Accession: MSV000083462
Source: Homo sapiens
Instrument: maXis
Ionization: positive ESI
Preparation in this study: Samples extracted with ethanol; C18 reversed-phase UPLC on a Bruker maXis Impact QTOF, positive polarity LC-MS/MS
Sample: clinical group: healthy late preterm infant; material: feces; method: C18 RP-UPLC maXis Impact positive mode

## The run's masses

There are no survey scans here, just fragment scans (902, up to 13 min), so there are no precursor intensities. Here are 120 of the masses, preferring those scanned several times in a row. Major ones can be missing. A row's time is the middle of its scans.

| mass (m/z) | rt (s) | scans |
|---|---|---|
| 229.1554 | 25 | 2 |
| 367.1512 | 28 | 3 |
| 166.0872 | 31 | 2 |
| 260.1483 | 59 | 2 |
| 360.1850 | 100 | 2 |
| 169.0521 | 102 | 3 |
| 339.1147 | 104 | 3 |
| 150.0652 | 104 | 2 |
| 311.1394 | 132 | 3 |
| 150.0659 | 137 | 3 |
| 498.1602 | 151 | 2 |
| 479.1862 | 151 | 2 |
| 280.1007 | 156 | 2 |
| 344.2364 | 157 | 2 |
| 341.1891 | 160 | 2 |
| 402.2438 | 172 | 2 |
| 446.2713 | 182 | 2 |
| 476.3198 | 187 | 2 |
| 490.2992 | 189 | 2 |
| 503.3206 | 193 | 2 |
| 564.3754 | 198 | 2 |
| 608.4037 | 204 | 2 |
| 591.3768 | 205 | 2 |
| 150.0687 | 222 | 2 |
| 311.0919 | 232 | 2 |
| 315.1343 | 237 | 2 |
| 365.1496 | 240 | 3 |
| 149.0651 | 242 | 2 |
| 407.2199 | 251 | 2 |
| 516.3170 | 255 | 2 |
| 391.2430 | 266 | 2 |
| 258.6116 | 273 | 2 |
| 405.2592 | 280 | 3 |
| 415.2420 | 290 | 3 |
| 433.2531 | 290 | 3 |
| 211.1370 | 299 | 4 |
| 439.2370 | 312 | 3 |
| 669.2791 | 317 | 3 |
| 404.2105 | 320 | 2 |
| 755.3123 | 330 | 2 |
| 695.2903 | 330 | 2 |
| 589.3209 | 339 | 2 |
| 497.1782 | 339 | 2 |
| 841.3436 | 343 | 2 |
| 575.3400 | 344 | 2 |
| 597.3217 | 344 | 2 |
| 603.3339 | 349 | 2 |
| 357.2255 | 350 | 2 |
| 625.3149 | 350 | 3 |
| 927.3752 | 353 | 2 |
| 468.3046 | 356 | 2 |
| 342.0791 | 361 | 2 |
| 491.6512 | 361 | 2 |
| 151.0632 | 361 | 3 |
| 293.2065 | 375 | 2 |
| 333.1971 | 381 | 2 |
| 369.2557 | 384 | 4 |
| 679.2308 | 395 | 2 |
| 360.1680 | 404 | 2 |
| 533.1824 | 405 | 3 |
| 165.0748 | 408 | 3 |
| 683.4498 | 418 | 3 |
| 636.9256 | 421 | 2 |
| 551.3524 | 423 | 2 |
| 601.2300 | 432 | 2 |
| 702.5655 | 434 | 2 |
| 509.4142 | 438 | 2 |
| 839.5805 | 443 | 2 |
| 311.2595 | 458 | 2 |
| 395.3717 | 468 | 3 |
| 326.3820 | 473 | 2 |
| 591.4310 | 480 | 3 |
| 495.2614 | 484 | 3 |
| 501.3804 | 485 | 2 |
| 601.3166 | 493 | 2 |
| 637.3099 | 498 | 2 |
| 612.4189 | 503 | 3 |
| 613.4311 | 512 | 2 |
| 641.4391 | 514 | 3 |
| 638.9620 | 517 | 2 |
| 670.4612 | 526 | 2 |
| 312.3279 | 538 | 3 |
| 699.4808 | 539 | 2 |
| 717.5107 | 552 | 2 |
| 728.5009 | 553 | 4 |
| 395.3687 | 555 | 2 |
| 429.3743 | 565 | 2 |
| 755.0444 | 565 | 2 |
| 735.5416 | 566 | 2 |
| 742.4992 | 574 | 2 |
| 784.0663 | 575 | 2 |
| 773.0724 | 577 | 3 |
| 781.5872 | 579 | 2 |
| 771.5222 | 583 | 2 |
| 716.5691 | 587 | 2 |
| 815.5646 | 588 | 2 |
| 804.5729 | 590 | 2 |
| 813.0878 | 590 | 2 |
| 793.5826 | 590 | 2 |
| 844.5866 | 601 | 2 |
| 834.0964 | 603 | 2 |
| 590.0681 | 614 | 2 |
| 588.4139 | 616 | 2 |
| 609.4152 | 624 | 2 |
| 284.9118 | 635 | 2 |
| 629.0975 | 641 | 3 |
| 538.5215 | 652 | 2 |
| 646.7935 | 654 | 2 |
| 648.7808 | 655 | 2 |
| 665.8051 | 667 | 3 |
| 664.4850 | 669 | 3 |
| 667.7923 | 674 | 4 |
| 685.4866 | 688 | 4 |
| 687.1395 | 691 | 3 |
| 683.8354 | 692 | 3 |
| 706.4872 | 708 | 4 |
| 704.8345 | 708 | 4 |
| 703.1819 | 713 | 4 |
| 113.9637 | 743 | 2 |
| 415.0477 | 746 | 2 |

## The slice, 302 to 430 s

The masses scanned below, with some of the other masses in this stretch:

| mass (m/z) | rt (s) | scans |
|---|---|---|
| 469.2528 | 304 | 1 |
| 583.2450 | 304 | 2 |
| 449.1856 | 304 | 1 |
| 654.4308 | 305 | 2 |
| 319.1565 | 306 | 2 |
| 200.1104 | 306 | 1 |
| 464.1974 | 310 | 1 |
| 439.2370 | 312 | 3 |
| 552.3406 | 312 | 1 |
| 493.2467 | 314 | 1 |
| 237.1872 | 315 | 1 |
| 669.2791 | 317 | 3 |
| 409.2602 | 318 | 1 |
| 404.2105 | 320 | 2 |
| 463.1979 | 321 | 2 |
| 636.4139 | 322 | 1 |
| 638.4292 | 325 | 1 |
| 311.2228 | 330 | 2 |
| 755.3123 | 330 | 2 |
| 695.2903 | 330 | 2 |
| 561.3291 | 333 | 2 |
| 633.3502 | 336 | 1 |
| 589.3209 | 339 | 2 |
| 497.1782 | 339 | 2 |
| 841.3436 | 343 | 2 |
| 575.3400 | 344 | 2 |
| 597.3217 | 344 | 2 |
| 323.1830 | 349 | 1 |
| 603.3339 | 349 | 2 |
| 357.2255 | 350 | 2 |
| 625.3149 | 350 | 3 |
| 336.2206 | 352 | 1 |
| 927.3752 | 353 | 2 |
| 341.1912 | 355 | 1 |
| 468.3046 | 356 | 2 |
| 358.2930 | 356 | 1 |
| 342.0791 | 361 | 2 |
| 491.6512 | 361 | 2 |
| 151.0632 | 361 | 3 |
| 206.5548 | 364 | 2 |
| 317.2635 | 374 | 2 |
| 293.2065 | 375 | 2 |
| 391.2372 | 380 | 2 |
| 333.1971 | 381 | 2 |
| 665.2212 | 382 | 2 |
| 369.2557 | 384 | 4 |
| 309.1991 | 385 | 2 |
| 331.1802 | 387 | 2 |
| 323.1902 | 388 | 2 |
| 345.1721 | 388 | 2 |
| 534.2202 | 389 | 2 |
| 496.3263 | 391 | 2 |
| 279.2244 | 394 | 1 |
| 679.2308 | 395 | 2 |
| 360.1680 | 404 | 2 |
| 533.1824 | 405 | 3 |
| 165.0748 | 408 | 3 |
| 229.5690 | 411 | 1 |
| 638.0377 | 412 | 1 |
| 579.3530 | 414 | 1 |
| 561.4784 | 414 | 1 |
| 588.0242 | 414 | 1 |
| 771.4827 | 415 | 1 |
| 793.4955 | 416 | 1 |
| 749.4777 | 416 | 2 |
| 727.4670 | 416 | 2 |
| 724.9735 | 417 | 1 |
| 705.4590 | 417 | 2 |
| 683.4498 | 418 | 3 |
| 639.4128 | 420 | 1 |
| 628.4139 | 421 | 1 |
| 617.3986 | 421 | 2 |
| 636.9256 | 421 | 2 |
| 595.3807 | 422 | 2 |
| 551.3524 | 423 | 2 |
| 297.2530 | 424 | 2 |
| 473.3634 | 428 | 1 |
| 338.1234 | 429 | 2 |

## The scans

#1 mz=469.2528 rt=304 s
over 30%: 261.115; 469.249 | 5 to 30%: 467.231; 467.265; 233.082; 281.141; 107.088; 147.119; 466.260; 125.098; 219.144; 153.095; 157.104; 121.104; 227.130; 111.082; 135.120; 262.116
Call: Fragments with one fitting formula: 125.098 C8H13O+.

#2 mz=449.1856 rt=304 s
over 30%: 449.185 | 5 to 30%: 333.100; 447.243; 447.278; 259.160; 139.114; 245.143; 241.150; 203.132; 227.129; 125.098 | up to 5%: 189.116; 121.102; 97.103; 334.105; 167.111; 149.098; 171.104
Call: Fragments with one fitting formula: 121.102 C9H13+, 97.103 C7H13+.

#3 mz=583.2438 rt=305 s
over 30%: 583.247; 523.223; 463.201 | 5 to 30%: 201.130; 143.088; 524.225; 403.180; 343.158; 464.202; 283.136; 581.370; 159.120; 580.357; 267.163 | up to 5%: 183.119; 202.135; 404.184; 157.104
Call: Candidate ion formulas, none certain: C26H39N4O9S+ 0.23. Losses from the precursor: C2H4O2 to 523.223, C6H12O6 to 403.180.

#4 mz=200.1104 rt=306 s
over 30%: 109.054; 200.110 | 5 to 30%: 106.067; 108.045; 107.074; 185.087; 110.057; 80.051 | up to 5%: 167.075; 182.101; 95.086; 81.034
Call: Candidate ion formulas, none certain: C10H18NOS+ 0.89. If C10H18NOS+: fragments: 108.045 C6H6NO+, 80.051 C5H6N+.

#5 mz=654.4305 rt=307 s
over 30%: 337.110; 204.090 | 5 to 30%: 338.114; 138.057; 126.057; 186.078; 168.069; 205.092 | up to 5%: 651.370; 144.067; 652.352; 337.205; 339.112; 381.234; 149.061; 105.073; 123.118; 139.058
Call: Likely formula C35H59NO10 ([M+H]+, ion C35H60NO10+). Class: Steroids and steroid derivatives.
Peaks: 126.057 C6H8NO2+ | 138.057 C7H8NO2+ | 186.078 C8H12NO4+ | 337.110 C20H17O5+
Chance of each structure for C35H59NO10 [M+H]+: 0.07 CC(=O)NC1C(OC2CC3CC(O)CCC3(C)C3CC(O)C4(C)C(C(C)CCCC(C)C(=O)O)CCC4C23)OC(CO)C(O)C1O (in silico) | 0.05 CC(=O)NC1C(OC2CCC3(C)C(C2)CC(O)C2C3CC(O)C3(C)C(C(C)CCCC(C)C(=O)O)CCC23)OC(CO)C(O)C1O (in silico) | 0.05 CC(=O)NC1C(OC2CC3C(C(O)CC4CC(O)CCC43C)C3CCC(C(C)CCCC(C)C(=O)O)C23C)OC(CO)C(O)C1O (in silico) | 0.83 other

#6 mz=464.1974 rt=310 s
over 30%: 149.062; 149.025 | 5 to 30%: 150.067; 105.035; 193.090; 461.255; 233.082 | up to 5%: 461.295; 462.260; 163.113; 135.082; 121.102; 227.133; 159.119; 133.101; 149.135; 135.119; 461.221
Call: Likely formula C23H26O9 ([M+NH4]+, ion C23H30NO9+). Class: Benzene and substituted derivatives. A better scan would help confirm this.
Peaks: 105.035 C7H5O+ | 149.025 C8H5O3+ | 149.062 C9H9O2+ | 233.082 C13H13O4+
Chance of each structure for C23H26O9 [M+NH4]+: 0.07 O=C(OCCOCCOC(=O)c1ccccc1C(=O)OCCOCCO)c1ccccc1 (in silico) | 0.06 O=C(OCCOCCOCCOCCOC(=O)c1ccccc1C(=O)O)c1ccccc1 (in silico) | 0.87 other

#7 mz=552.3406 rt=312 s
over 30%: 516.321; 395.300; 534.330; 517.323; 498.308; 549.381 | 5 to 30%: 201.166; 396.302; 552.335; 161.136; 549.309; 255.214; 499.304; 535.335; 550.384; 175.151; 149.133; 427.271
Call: Ion formula probably C30H50NO6S+. Class: Steroids and steroid derivatives.
Peaks: 149.133 C11H17+ | 161.136 C9H21S+ | 175.151 C10H23S+ | 427.271 C27H39O2S+ | 498.308 C30H44NO3S+ (loss of 3 H2O) | 516.321 C30H46NO4S+ (loss of 2 H2O) | 534.330 C30H48NO5S+ (loss of H2O) | 552.335 C30H50NO6S+ (precursor)

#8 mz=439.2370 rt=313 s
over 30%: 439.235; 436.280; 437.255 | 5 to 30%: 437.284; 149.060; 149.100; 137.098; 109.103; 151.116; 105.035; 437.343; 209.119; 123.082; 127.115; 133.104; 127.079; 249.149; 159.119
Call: Fragments with one fitting formula: 123.082 C8H11O+, 109.103 C8H13+.

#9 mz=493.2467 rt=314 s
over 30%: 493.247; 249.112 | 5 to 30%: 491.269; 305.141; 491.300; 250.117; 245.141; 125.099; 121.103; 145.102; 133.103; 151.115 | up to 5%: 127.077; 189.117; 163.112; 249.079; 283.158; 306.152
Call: Likely formula C24H38O9 ([M+Na]+, ion C24H38NaO9+). A better scan would help confirm this.
Peaks: 121.103 C9H13+ | 127.077 C7H11O2+ | 133.103 C10H13+ | 145.102 C11H13+ | 163.112 C11H15O+ | 245.141 C12H21O5+ | 249.079 C13H13O5+ | 283.158 C15H23O5+ | 305.141 C17H21O5+ | 493.247 C24H38NaO9+ (precursor)

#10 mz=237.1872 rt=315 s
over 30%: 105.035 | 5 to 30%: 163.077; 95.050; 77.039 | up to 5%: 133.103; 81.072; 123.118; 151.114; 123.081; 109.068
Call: Likely formula C15H24O2 ([M+H]+, ion C15H25O2+).
Peaks: 77.039 C6H5+ | 95.050 C6H7O+ | 105.035 C7H5O+

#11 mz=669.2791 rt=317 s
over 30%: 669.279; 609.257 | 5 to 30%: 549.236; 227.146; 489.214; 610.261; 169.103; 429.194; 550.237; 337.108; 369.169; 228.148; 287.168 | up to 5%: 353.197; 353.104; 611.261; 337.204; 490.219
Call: Ion formula probably C30H46NaO15+. A better scan would help confirm this.
Peaks: 169.103 C13H13+ | 227.146 C16H19O+ | 337.204 C19H29O5+ | 369.169 C20H26NaO5+ | 489.214 C24H34NaO9+ | 669.279 C30H46NaO15+ (precursor)

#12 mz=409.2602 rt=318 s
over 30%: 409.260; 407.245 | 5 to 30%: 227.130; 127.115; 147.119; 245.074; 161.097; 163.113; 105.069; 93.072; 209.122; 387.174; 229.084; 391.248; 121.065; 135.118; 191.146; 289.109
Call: Ion formula probably C23H37O6+. A better scan would help confirm this.

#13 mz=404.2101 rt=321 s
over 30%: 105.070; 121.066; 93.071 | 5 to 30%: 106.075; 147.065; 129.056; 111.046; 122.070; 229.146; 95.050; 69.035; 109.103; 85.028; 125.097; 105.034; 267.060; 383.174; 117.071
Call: Likely formula C22H26O6 ([M+NH4]+, ion C22H30NO6+).
Peaks: 69.035 C4H5O+ | 85.028 C4H5O2+ | 93.071 C7H9+ | 95.050 C6H7O+ | 105.034 C7H5O+ | 105.070 C8H9+ | 109.103 C8H13+ | 111.046 C6H7O2+ | 117.071 C9H9+ | 121.066 C8H9O+ | 125.097 C8H13O+ | 129.056 C6H9O3+ | 147.065 C6H11O4+
Chance of each structure for C22H26O6 [M+NH4]+: 0.47 Cc1ccc(C2OC3COC(c4ccc(C)cc4)OC3C(C(O)CO)O2)cc1 | 0.09 Cc1ccc(C2OCC(C(O)C(O)C3COC(c4ccc(C)cc4)O3)O2)cc1 | 0.04 Cc1ccccc1C1OC2COC(c3ccccc3C)OC2C(C(O)CO)O1 | 0.03 Cc1ccc(C2OCC(C3OC(c4ccc(C)cc4)OC3C(O)CO)O2)cc1 | 0.37 other

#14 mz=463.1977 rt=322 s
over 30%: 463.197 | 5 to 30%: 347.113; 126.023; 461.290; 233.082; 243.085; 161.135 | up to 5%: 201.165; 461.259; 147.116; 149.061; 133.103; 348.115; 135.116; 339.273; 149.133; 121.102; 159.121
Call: Ion formula probably C22H32NaO9+. A better scan would help confirm this.
Peaks: 121.102 C9H13+ | 133.103 C10H13+ | 149.061 C9H9O2+ | 149.133 C11H17+ | 161.135 C12H17+ | 201.165 C15H21+ | 347.113 C16H20NaO7+ | 463.197 C22H32NaO9+ (precursor)

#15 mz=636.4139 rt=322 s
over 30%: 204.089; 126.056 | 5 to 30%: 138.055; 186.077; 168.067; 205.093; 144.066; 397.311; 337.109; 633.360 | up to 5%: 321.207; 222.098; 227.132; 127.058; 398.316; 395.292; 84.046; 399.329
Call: Candidate ion formulas, none certain: C35H58NO9+ 0.11.

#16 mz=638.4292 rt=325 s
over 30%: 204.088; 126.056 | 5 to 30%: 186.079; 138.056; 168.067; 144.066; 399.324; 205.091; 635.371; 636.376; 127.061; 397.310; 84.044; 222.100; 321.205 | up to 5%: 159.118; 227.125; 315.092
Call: Likely formula C35H59NO9 ([M+H]+, ion C35H60NO9+).
Peaks: 84.044 C4H6NO+ | 126.056 C6H8NO2+ | 138.056 C7H8NO2+ | 144.066 C6H10NO3+ | 168.067 C8H10NO3+ | 186.079 C8H12NO4+ | 204.088 C8H14NO5+ | 222.100 C8H16NO6+ | 321.205 C19H29O4+ | 397.310 C27H41O2+ | 399.324 C27H43O2+
Chance of each structure for C35H59NO9 [M+H]+: 0.09 CC(=O)NC1C(OC2CC3CC(O)CCC3(C)C3CCC4(C)C(C(C)CCCC(C)C(=O)O)CCC4C23)OC(CO)C(O)C1O (in silico) | 0.03 CC(=O)NC1C(OC2CCC3(C)C(C2)CC(O)C2C3CCC3(C)C(C(C)CCCC(C)C(=O)O)CCC23)OC(CO)C(O)C1O (in silico) | 0.88 other

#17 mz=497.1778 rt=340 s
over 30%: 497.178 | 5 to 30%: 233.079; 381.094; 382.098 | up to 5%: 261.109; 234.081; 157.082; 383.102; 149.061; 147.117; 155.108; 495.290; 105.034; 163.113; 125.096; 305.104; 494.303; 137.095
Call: Likely formula C25H30O9 ([M+Na]+, ion C25H30NaO9+). Class: Benzene and substituted derivatives.
Peaks: 261.109 C13H18NaO4+ | 381.094 C19H18NaO7+ | 497.178 C25H30NaO9+ (precursor)

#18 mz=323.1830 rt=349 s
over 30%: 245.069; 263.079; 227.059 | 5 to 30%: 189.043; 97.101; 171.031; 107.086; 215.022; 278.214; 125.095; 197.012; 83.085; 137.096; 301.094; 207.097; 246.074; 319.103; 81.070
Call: Fragments with one fitting formula: 97.101 C7H13+, 83.085 C6H11+.

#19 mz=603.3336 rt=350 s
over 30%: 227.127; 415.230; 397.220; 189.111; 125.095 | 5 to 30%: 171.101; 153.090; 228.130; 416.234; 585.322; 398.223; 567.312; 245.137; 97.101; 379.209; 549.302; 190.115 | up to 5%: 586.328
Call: Ion formula C30H51O12+; adduct and structure open. Another ion of the same compound would help confirm this.
Peaks: 97.101 C7H13+ | 125.095 C8H13O+ | 153.090 C9H13O2+ | 171.101 C9H15O3+ | 189.111 C9H17O4+ | 227.127 C12H19O4+ | 245.137 C12H21O5+ | 379.209 C21H31O6+ | 397.220 C21H33O7+ | 415.230 C21H35O8+ | 549.302 C30H45O9+ (loss of 3 H2O) | 567.312 C30H47O10+ (loss of 2 H2O) | 585.322 C30H49O11+ (loss of H2O)

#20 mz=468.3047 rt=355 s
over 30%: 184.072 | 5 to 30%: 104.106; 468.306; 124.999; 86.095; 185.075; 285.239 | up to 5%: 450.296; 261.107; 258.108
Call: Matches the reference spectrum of LPC 14:0: C22H46NO7P, ion [M+H]+. (lysophosphatidylcholine).
Peaks: 86.095 C5H12N+ | 104.106 C5H14NO+ | 124.999 C2H6O4P+ | 184.072 C5H15NO4P+ | 258.108 C8H21NO6P+ | 450.296 C22H45NO6P+ (loss of H2O) | 468.306 C22H47NO7P+ (precursor)

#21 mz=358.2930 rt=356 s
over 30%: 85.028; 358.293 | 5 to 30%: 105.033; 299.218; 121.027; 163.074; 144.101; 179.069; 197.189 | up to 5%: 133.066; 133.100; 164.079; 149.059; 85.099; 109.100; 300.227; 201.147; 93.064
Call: Ion formula C20H40NO4+; adduct and structure open.
Peaks: 85.028 C4H5O2+ | 105.033 C7H5O+ | 133.066 C9H9O+ | 144.101 C7H14NO2+ | 163.074 C10H11O2+ | 197.189 C13H25O+ | 358.293 C20H40NO4+ (precursor)

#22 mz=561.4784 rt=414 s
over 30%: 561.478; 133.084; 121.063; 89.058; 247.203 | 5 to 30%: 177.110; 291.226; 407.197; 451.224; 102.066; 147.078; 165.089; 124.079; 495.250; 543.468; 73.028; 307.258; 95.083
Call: Losses from the precursor: H2O to 543.468. Fragments with one fitting formula: 89.058 C4H9O2+, 73.028 C3H5O2+. Often a marker: 89.058 (polyethylene glycol unit); isomers are possible.

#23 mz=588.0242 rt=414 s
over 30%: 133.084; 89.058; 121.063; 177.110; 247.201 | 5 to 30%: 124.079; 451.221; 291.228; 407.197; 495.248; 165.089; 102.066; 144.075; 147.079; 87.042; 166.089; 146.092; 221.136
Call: Fragments with one fitting formula: 89.058 C4H9O2+, 87.042 C4H7O2+. Often a marker: 89.058 (polyethylene glycol unit); isomers are possible.

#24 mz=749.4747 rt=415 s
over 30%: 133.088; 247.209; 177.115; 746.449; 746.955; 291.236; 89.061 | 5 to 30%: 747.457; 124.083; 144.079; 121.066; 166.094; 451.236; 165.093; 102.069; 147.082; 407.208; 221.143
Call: Fragments with one fitting formula: 89.061 C4H9O2+. Often a marker: 89.061 (polyethylene glycol unit); isomers are possible.

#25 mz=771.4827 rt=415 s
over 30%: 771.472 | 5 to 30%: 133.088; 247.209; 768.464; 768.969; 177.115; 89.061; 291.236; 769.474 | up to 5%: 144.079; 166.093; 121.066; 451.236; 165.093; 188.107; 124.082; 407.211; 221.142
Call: Fragments with one fitting formula: 89.061 C4H9O2+. Often a marker: 89.061 (polyethylene glycol unit); isomers are possible.

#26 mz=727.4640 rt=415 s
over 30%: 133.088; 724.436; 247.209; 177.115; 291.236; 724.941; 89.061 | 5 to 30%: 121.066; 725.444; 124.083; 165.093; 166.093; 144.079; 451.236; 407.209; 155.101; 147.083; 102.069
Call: Fragments with one fitting formula: 89.061 C4H9O2+. Often a marker: 89.061 (polyethylene glycol unit); isomers are possible.

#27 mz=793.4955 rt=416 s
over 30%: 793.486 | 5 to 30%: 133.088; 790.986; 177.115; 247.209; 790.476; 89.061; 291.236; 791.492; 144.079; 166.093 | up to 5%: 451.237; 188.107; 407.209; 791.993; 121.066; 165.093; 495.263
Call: Fragments with one fitting formula: 89.061 C4H9O2+. Often a marker: 89.061 (polyethylene glycol unit); isomers are possible.

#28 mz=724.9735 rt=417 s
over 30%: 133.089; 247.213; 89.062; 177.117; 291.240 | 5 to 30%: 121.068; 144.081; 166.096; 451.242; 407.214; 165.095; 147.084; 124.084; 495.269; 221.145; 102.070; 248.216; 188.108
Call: Unknown.

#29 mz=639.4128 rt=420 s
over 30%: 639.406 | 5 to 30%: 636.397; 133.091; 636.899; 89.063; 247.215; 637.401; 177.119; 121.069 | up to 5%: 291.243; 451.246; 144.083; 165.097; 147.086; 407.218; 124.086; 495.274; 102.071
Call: Ion formula probably C33H60NaO10+. A better scan would help confirm this.

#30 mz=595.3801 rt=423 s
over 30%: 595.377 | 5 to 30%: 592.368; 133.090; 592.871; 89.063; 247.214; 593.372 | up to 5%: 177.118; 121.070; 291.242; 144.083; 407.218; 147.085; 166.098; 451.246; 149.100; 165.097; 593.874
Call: Ion formula probably C31H56NaO9+. A better scan would help confirm this.

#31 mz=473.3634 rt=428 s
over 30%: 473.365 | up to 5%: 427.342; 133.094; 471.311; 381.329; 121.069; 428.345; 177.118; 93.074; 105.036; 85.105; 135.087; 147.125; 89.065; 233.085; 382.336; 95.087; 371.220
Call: Ion formula probably C30H49O4+. A better scan would help confirm this.

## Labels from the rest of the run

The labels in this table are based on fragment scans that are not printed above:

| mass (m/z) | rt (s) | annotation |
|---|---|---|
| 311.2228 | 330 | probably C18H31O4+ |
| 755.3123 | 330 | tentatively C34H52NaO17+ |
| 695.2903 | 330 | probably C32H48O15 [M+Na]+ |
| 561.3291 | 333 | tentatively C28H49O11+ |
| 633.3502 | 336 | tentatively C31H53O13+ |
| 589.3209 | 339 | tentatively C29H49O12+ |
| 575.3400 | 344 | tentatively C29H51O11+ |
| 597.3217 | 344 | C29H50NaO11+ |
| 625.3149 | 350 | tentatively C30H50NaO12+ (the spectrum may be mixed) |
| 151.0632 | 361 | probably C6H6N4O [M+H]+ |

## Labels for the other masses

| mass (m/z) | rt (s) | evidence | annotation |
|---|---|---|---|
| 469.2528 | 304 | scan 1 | unknown |
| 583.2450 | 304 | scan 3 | unknown |
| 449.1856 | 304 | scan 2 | unknown |
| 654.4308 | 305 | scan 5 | probably C35H59NO10 [M+H]+ |
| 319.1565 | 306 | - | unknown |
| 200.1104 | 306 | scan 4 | unknown |
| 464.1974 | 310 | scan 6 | probably C23H26O9 [M+NH4]+ |
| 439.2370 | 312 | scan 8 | unknown |
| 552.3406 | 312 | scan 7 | tentatively C30H50NO6S+ |
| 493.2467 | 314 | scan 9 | probably C24H38O9 [M+Na]+ |
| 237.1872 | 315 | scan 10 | probably C15H24O2 [M+H]+ |
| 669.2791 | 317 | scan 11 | tentatively C30H46NaO15+ |
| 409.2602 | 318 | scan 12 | tentatively C23H37O6+ |
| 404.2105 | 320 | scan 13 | probably C22H26O6 [M+NH4]+ |
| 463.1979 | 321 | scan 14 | tentatively C22H32NaO9+ |
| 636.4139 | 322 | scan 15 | unknown |
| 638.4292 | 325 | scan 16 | probably C35H59NO9 [M+H]+ |
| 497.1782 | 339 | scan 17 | probably C25H30O9 [M+Na]+ |
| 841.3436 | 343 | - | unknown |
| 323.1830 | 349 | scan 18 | unknown |
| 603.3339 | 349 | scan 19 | probably C30H51O12+ |
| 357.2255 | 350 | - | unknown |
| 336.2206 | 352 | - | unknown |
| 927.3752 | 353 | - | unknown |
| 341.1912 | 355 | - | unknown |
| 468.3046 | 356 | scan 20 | putatively LPC 14:0, C22H46NO7P [M+H]+ |
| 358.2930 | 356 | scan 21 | C20H40NO4+ |
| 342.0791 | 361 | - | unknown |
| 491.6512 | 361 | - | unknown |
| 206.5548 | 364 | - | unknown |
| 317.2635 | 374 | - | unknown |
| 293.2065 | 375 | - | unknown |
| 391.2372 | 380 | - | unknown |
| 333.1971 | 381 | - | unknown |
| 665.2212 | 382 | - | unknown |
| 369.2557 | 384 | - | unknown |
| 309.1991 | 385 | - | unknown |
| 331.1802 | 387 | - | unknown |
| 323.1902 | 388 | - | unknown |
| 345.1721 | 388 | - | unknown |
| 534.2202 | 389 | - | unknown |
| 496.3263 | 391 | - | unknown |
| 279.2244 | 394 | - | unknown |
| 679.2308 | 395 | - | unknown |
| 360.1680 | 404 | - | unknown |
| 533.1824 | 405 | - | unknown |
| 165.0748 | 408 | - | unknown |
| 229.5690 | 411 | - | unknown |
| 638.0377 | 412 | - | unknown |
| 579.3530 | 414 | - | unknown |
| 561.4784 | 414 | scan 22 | unknown |
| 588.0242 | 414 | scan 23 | unknown |
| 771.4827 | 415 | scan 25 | unknown |
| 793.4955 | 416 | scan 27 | unknown |
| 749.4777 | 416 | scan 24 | unknown |
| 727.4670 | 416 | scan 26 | unknown |
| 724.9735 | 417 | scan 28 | unknown |
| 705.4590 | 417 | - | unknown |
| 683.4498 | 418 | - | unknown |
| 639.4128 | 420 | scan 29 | tentatively C33H60NaO10+ |
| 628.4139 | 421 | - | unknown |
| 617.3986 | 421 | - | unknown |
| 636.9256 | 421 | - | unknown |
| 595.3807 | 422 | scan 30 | tentatively C31H56NaO9+ |
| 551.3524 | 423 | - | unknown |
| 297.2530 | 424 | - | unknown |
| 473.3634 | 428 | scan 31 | tentatively C30H49O4+ |
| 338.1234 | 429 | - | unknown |